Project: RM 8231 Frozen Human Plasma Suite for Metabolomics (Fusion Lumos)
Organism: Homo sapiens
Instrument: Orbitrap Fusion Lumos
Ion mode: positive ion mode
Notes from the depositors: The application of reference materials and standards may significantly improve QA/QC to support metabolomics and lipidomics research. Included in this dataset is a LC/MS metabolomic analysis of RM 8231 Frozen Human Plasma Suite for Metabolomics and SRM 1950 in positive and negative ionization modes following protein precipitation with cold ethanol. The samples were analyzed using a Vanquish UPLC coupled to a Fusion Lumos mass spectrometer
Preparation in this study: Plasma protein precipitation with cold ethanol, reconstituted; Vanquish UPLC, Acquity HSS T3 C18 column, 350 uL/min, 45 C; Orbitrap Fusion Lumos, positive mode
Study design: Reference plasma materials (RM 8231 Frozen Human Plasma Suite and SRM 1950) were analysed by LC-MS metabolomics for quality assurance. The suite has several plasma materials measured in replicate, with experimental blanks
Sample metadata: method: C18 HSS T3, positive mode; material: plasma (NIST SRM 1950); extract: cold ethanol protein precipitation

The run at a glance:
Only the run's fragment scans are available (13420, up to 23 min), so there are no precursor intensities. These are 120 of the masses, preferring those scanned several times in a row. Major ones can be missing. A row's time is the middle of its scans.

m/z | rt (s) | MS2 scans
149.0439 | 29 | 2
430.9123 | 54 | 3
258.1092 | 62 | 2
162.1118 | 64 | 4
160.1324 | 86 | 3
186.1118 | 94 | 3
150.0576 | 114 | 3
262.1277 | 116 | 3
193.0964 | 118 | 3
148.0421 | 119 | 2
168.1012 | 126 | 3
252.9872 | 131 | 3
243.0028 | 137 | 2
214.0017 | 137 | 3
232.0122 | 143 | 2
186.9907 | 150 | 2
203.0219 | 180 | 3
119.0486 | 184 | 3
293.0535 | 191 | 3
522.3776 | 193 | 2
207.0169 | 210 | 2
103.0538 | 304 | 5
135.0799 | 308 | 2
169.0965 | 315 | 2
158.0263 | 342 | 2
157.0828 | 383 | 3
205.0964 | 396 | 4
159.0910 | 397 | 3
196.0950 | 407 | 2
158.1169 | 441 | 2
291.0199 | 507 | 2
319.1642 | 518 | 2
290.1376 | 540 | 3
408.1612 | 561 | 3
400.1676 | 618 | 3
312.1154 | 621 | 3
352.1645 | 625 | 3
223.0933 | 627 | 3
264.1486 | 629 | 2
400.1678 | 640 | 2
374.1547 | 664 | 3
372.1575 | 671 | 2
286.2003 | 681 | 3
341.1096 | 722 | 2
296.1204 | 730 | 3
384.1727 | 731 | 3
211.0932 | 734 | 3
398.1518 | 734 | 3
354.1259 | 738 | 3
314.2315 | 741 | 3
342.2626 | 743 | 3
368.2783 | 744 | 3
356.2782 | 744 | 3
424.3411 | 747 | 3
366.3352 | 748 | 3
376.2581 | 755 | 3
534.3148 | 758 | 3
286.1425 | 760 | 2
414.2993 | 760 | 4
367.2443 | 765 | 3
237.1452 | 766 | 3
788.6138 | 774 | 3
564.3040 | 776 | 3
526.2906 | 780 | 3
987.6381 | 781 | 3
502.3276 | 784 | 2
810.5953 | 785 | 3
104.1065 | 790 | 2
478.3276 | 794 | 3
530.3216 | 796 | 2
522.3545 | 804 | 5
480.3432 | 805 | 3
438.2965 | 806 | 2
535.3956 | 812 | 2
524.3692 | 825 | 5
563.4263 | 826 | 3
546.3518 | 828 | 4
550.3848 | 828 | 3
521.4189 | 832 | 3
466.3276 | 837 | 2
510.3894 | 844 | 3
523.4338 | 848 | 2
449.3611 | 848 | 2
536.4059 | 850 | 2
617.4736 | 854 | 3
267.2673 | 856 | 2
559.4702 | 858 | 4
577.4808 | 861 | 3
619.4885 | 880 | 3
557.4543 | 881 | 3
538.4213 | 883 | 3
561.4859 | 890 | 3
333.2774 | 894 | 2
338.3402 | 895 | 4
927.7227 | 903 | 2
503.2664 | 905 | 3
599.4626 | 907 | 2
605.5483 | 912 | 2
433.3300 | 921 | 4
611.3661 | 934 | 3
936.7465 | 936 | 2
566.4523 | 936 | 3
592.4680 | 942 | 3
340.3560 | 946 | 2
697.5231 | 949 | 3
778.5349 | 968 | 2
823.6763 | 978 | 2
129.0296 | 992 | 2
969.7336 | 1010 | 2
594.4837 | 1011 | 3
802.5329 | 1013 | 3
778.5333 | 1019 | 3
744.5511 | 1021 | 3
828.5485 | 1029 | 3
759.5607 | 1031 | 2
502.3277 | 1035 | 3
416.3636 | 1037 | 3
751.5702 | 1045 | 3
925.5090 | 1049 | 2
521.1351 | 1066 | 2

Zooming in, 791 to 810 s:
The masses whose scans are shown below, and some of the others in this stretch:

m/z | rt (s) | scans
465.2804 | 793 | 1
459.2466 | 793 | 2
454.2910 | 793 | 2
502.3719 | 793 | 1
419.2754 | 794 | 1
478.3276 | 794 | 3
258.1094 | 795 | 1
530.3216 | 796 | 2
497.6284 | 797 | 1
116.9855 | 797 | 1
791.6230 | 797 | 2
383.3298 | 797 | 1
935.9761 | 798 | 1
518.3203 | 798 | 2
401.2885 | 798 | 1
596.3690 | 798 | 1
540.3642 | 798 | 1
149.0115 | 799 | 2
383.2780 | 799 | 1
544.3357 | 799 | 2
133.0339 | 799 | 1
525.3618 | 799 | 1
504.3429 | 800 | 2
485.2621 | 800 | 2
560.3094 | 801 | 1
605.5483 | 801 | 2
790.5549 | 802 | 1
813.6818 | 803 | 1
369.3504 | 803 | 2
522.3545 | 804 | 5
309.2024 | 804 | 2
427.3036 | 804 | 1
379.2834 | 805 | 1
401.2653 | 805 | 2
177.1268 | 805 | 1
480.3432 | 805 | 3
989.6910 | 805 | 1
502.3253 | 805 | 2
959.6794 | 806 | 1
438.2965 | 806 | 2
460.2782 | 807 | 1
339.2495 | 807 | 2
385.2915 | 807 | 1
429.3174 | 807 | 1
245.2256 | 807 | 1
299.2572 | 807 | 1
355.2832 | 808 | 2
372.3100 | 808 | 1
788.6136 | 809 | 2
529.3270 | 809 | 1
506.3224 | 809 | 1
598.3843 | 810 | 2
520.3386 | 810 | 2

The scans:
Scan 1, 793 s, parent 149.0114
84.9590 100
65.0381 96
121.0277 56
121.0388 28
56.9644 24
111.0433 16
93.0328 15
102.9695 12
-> Probably not a sample metabolite as such: calcium adduct ion, CaC3H9O4+. This scan alone may not settle the call.

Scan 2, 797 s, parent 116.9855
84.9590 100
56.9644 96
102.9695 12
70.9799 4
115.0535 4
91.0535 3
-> Likely inorganic or metal-containing ion.

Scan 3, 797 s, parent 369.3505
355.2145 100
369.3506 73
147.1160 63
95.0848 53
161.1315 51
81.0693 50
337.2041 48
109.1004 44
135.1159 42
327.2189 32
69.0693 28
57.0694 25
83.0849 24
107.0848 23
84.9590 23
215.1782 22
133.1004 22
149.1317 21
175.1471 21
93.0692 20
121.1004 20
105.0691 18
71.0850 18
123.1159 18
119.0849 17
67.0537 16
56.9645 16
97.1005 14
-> Ion formula C27H45+; adduct and structure open.
Assigned peaks:
- m/z 57.0694 C4H9+
- m/z 67.0537 C5H7+
- m/z 69.0693 C5H9+
- m/z 71.0850 C5H11+
- m/z 81.0693 C6H9+
- m/z 83.0849 C6H11+
- m/z 93.0692 C7H9+
- m/z 95.0848 C7H11+
- m/z 97.1005 C7H13+
- m/z 105.0691 C8H9+
- m/z 107.0848 C8H11+
- m/z 109.1004 C8H13+
- m/z 119.0849 C9H11+
- m/z 121.1004 C9H13+
- m/z 123.1159 C9H15+
- m/z 133.1004 C10H13+
- m/z 135.1159 C10H15+
- m/z 147.1160 C11H15+
- m/z 149.1317 C11H17+
- m/z 161.1315 C12H17+
- m/z 175.1471 C13H19+
- m/z 215.1782 C16H23+
- m/z 369.3506 C27H45+ (precursor)

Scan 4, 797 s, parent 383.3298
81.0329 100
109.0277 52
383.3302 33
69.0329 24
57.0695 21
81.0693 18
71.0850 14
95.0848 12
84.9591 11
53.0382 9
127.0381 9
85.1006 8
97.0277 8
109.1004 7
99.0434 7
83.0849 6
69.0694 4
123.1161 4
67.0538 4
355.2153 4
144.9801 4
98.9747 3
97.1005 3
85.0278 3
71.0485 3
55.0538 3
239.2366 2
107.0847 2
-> Likely formula C27H42O ([M+H]+, ion C27H43O+). Likely class: Steroids and steroid derivatives. This scan alone may not settle the call.
Assigned peaks:
- m/z 53.0382 C4H5+
- m/z 57.0695 C4H9+
- m/z 69.0329 C4H5O+
- m/z 69.0694 C5H9+
- m/z 71.0850 C5H11+
- m/z 81.0329 C5H5O+
- m/z 81.0693 C6H9+
- m/z 83.0849 C6H11+
- m/z 85.1006 C6H13+
- m/z 95.0848 C7H11+
- m/z 109.1004 C8H13+
- m/z 383.3302 C27H43O+ (precursor)
Structure candidates for C27H42O [M+H]+, most likely first:
- 3,5-cholestadien-7-one, CC(C)CCCC(C)C1CCC2C3C(=O)C=C4C=CCCC4(C)C3CCC12C (33%)
- CC(C)CCCC(C)C1CCC2C3=CC=C4CC(=O)CCC4(C)C3CCC21C (16%)
- CC(C)CCCC(C)C1CCC2C3=CC(=O)C4CC=CCC4(C)C3CCC21C (5%)
- other (46%)

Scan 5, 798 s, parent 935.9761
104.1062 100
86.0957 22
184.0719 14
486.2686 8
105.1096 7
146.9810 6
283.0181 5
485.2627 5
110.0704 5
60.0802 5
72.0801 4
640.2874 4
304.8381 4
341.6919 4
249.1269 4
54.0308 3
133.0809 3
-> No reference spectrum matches. No confident formula. Fragments with one fitting formula: 110.0704 C5H8N3+, 104.1062 C5H14NO+, 86.0957 C5H12N+.

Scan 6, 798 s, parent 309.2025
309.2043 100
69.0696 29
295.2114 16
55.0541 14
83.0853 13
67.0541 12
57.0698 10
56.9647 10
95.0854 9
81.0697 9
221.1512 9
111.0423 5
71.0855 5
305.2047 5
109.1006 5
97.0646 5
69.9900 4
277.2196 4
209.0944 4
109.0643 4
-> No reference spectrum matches. No confident formula. Fragments with one fitting formula: 109.1006 C8H13+, 109.0643 C7H9O+, 97.0646 C6H9O+, 95.0854 C7H11+, 83.0853 C6H11+, 81.0697 C6H9+, 71.0855 C5H11+, 69.0696 C5H9+, 67.0541 C5H7+, 57.0698 C4H9+, 55.0541 C4H7+.

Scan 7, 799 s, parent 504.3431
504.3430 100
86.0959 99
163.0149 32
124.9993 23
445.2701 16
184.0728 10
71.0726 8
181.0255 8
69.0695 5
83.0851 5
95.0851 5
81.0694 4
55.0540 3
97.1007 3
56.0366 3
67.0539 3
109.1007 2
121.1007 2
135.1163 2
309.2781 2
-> Best ion formula, uncertain: C26H51NO6P+.
Assigned peaks:
- m/z 69.0695 C5H9+
- m/z 83.0851 C6H11+
- m/z 86.0959 C5H12N+
- m/z 95.0851 C7H11+
- m/z 124.9993 C2H6O4P+
- m/z 163.0149 C5H8O4P+
- m/z 181.0255 C5H10O5P+
- m/z 184.0728 C5H15NO4P+
- m/z 504.3430 C26H51NO6P+ (precursor)

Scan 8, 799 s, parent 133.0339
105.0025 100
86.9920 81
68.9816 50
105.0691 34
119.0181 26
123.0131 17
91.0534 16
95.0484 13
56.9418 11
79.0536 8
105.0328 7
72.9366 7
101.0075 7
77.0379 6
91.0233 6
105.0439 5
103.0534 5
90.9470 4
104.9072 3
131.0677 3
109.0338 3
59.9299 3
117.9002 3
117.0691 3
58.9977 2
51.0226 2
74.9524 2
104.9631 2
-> Probably not a sample metabolite as such: magnesium adduct ion, MgC3H9O4+.

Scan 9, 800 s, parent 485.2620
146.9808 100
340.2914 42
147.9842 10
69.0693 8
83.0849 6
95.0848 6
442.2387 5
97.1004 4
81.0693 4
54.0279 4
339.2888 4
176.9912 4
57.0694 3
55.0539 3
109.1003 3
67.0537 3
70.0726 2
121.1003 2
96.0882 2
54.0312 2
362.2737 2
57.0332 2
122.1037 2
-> Best ion formula, uncertain: C23H43NaO7P+. Possibly formed in the source.
Assigned peaks:
- m/z 69.0693 C5H9+
- m/z 81.0693 C6H9+
- m/z 83.0849 C6H11+
- m/z 95.0848 C7H11+
- m/z 97.1004 C7H13+
- m/z 146.9808 C2H5NaO4P+
- m/z 176.9912 C3H7NaO5P+

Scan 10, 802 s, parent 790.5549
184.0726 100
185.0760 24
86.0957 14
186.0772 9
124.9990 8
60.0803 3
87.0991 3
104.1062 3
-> Likely formula C42H80NO10P ([M+H]+, ion C42H81NO10P+). Likely class: Glycerophospholipids.
Assigned peaks:
- m/z 86.0957 C5H12N+
- m/z 124.9990 C2H6O4P+
- m/z 184.0726 C5H15NO4P+

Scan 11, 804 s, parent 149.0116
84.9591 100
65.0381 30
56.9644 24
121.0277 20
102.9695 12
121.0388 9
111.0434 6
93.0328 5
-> Probably not a sample metabolite as such: calcium adduct ion, CaC3H9O4+. This scan alone may not settle the call.

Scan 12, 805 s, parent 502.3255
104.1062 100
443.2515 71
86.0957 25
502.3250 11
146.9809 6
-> Likely formula C24H50NO6P ([M+Na]+, ion C24H50NNaO6P+).
Assigned peaks:
- m/z 86.0957 C5H12N+
- m/z 104.1062 C5H14NO+
- m/z 146.9809 C2H5NaO4P+
- m/z 443.2515 C21H41NaO6P+
- m/z 502.3250 C24H50NNaO6P+ (precursor)

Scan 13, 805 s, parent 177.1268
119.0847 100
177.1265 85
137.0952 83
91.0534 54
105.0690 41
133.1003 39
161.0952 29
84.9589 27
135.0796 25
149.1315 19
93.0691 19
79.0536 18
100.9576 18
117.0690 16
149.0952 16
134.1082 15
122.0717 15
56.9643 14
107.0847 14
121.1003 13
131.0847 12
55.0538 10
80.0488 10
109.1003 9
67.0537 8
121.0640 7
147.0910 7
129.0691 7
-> Ion formula C12H17O+; adduct and structure open.
Assigned peaks:
- m/z 55.0538 C4H7+
- m/z 67.0537 C5H7+
- m/z 79.0536 C6H7+
- m/z 91.0534 C7H7+
- m/z 93.0691 C7H9+
- m/z 105.0690 C8H9+
- m/z 107.0847 C8H11+
- m/z 109.1003 C8H13+
- m/z 117.0690 C9H9+
- m/z 119.0847 C9H11+
- m/z 121.0640 C8H9O+
- m/z 121.1003 C9H13+
- m/z 122.0717 C8H10O+•
- m/z 129.0691 C10H9+
- m/z 131.0847 C10H11+
- m/z 133.1003 C10H13+
- m/z 134.1082 C10H14+•
- m/z 135.0796 C9H11O+
- m/z 137.0952 C9H13O+
- m/z 149.0952 C10H13O+
- m/z 149.1315 C11H17+
- m/z 161.0952 C11H13O+
- m/z 177.1265 C12H17O+ (precursor)

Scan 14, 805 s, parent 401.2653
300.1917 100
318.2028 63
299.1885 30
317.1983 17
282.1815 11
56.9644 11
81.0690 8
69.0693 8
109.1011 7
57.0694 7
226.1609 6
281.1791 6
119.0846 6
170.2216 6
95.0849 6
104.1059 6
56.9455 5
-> Ion formula C23H38NaO4+; adduct and structure open. Another ion of the same compound would help confirm this. Some main peaks are unassigned, so the spectrum may be mixed.

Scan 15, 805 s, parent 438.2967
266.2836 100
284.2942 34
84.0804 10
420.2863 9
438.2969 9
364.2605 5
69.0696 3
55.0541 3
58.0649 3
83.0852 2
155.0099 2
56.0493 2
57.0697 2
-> Ion formula C21H45NO6P+; adduct and structure open.

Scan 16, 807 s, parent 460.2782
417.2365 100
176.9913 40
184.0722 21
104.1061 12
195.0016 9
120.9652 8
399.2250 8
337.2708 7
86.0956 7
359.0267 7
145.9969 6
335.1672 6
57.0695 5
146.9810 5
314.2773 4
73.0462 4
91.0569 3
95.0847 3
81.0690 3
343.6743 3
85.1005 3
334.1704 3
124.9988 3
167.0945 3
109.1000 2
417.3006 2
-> Ion formula C21H44NNaO6P+; adduct and structure open.

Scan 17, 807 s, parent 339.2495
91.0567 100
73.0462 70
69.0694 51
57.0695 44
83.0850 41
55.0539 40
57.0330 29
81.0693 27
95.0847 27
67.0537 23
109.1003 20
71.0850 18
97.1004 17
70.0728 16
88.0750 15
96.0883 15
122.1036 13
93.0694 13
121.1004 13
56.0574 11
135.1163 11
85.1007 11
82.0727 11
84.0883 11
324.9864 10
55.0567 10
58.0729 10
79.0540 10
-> Best ion formula, uncertain: C18H36NaO4+. Another ion of the same compound would help confirm this.
Assigned peaks:
- m/z 55.0539 C4H7+
- m/z 57.0330 C3H5O+
- m/z 57.0695 C4H9+
- m/z 67.0537 C5H7+
- m/z 69.0694 C5H9+
- m/z 71.0850 C5H11+
- m/z 79.0540 C6H7+
- m/z 81.0693 C6H9+
- m/z 83.0850 C6H11+
- m/z 85.1007 C6H13+
- m/z 93.0694 C7H9+
- m/z 95.0847 C7H11+
- m/z 97.1004 C7H13+
- m/z 109.1003 C8H13+
- m/z 121.1004 C9H13+
- m/z 135.1163 C10H15+

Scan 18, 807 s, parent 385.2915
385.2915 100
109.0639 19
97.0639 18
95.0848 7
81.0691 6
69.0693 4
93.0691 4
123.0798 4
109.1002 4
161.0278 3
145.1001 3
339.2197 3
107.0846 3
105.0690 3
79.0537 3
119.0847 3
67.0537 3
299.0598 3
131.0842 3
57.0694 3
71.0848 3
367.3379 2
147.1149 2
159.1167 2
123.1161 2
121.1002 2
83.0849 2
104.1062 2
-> Best ion formula, uncertain: C22H41O5+.
Assigned peaks:
- m/z 57.0694 C4H9+
- m/z 67.0537 C5H7+
- m/z 69.0693 C5H9+
- m/z 71.0848 C5H11+
- m/z 79.0537 C6H7+
- m/z 81.0691 C6H9+
- m/z 83.0849 C6H11+
- m/z 93.0691 C7H9+
- m/z 95.0848 C7H11+
- m/z 97.0639 C6H9O+
- m/z 105.0690 C8H9+
- m/z 107.0846 C8H11+
- m/z 109.0639 C7H9O+
- m/z 109.1002 C8H13+
- m/z 119.0847 C9H11+
- m/z 121.1002 C9H13+
- m/z 123.0798 C8H11O+
- m/z 123.1161 C9H15+
- m/z 131.0842 C10H11+
- m/z 145.1001 C11H13+
- m/z 147.1149 C11H15+
- m/z 159.1167 C12H15+
- m/z 385.2915 C22H41O5+ (precursor)

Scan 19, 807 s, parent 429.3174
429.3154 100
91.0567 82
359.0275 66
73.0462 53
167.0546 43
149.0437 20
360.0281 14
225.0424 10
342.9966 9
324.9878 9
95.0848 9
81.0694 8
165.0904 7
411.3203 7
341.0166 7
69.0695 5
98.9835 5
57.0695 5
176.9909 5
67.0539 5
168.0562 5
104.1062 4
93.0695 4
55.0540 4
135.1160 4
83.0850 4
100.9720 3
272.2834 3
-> Likely siloxane background ion.

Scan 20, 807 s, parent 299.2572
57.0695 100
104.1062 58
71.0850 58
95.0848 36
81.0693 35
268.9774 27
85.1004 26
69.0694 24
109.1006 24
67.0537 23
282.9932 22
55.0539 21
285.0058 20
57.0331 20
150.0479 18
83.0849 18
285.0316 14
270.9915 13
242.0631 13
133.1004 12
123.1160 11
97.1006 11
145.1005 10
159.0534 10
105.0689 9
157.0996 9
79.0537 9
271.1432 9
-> Ion formula C18H35O3+; adduct and structure open.
Assigned peaks:
- m/z 55.0539 C4H7+
- m/z 57.0331 C3H5O+
- m/z 57.0695 C4H9+
- m/z 67.0537 C5H7+
- m/z 69.0694 C5H9+
- m/z 71.0850 C5H11+
- m/z 79.0537 C6H7+
- m/z 81.0693 C6H9+
- m/z 83.0849 C6H11+
- m/z 85.1004 C6H13+
- m/z 95.0848 C7H11+
- m/z 97.1006 C7H13+
- m/z 105.0689 C8H9+
- m/z 109.1006 C8H13+
- m/z 123.1160 C9H15+
- m/z 133.1004 C10H13+
- m/z 145.1005 C11H13+

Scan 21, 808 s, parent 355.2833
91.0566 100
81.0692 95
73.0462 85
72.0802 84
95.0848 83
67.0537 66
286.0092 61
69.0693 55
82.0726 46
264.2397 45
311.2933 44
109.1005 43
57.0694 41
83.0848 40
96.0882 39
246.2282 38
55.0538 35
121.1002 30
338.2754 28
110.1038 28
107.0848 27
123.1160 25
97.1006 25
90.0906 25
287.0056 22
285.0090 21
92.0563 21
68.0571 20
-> Ion formula C21H39O4+; adduct and structure open. Some main peaks are unassigned, so the spectrum may be mixed.

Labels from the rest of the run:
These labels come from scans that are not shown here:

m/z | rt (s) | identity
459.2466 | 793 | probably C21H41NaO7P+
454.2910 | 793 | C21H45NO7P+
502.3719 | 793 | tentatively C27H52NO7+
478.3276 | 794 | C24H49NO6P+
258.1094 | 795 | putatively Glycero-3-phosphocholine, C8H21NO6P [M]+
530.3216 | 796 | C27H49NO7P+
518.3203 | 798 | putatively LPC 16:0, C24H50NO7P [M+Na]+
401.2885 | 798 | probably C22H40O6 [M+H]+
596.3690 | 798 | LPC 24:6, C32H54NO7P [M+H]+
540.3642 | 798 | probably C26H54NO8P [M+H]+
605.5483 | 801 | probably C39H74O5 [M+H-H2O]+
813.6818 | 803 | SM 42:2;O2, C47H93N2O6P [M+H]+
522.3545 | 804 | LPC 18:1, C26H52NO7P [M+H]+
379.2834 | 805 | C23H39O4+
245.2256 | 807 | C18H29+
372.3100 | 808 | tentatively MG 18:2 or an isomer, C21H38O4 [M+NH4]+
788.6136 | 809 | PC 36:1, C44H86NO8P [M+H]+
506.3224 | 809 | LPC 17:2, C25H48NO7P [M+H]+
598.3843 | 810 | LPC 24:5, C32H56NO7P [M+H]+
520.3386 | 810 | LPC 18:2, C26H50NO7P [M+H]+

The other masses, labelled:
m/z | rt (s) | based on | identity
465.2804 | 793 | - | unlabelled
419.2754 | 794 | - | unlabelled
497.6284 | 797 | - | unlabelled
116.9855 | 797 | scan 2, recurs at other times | probably an inorganic or metal-containing ion (perhaps background, or a peak's tail)
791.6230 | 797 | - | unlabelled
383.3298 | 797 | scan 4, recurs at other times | probably C27H42O [M+H]+ (perhaps background, or a peak's tail)
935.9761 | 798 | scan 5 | unlabelled
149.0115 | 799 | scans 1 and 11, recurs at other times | probably a calcium adduct ion (perhaps background, or a peak's tail)
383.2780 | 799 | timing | probably [M+H-H2O]+ of the molecule that gives 401.2885 (C22H40O6)
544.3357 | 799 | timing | probably [M+Na]+ of the molecule that gives 522.3545 (LPC 18:1)
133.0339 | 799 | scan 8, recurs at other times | probably a magnesium adduct ion (perhaps background, or a peak's tail)
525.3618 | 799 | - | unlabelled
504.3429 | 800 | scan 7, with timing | probably [M+H-2H2O]+ of the molecule that gives 540.3642 (C26H54NO8P)
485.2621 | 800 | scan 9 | tentatively C23H43NaO7P+
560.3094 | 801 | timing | probably [M+K]+ of the molecule that gives 522.3545 (LPC 18:1)
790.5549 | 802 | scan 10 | probably C42H80NO10P [M+H]+
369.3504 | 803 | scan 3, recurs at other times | C27H45+ (perhaps background, or a peak's tail)
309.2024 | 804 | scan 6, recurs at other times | unlabelled (perhaps background, or a peak's tail)
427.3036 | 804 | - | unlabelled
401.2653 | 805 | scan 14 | probably C23H38NaO4+ (the spectrum may be mixed)
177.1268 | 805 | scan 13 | C12H17O+
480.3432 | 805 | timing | probably [M+H]+ of the molecule that gives 502.3253 (C24H50NO6P)
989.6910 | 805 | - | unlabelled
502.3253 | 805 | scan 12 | probably C24H50NO6P [M+Na]+
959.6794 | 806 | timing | probably [2M+H]+ of the molecule that gives 502.3253 (C24H50NO6P)
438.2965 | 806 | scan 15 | probably C21H45NO6P+
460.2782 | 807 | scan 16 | probably C21H44NNaO6P+
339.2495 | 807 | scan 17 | tentatively C18H36NaO4+
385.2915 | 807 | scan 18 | tentatively C22H41O5+
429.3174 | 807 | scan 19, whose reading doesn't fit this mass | unlabelled
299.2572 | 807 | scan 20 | C18H35O3+
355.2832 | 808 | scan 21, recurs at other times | probably C21H39O4+ (the spectrum may be mixed) (perhaps background, or a peak's tail)
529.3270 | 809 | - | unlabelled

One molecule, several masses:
- At 798 s, 2 masses probably come from one molecule, C22H40O6: 401.2885 [M+H]+ and 383.2780 [M+H-H2O]+.
- At 798 s, 2 masses probably come from one molecule, C26H54NO8P: 540.3642 [M+H]+ and 504.3429 [M+H-2H2O]+.
- At 804 s, 3 masses probably come from one molecule, LPC 18:1 (C26H52NO7P): 522.3545 [M+H]+, 544.3357 [M+Na]+ and 560.3094 [M+K]+.
- At 805 s, 3 masses probably come from one molecule, C24H50NO6P: 502.3253 [M+Na]+, 480.3432 [M+H]+ and 959.6794 [2M+H]+.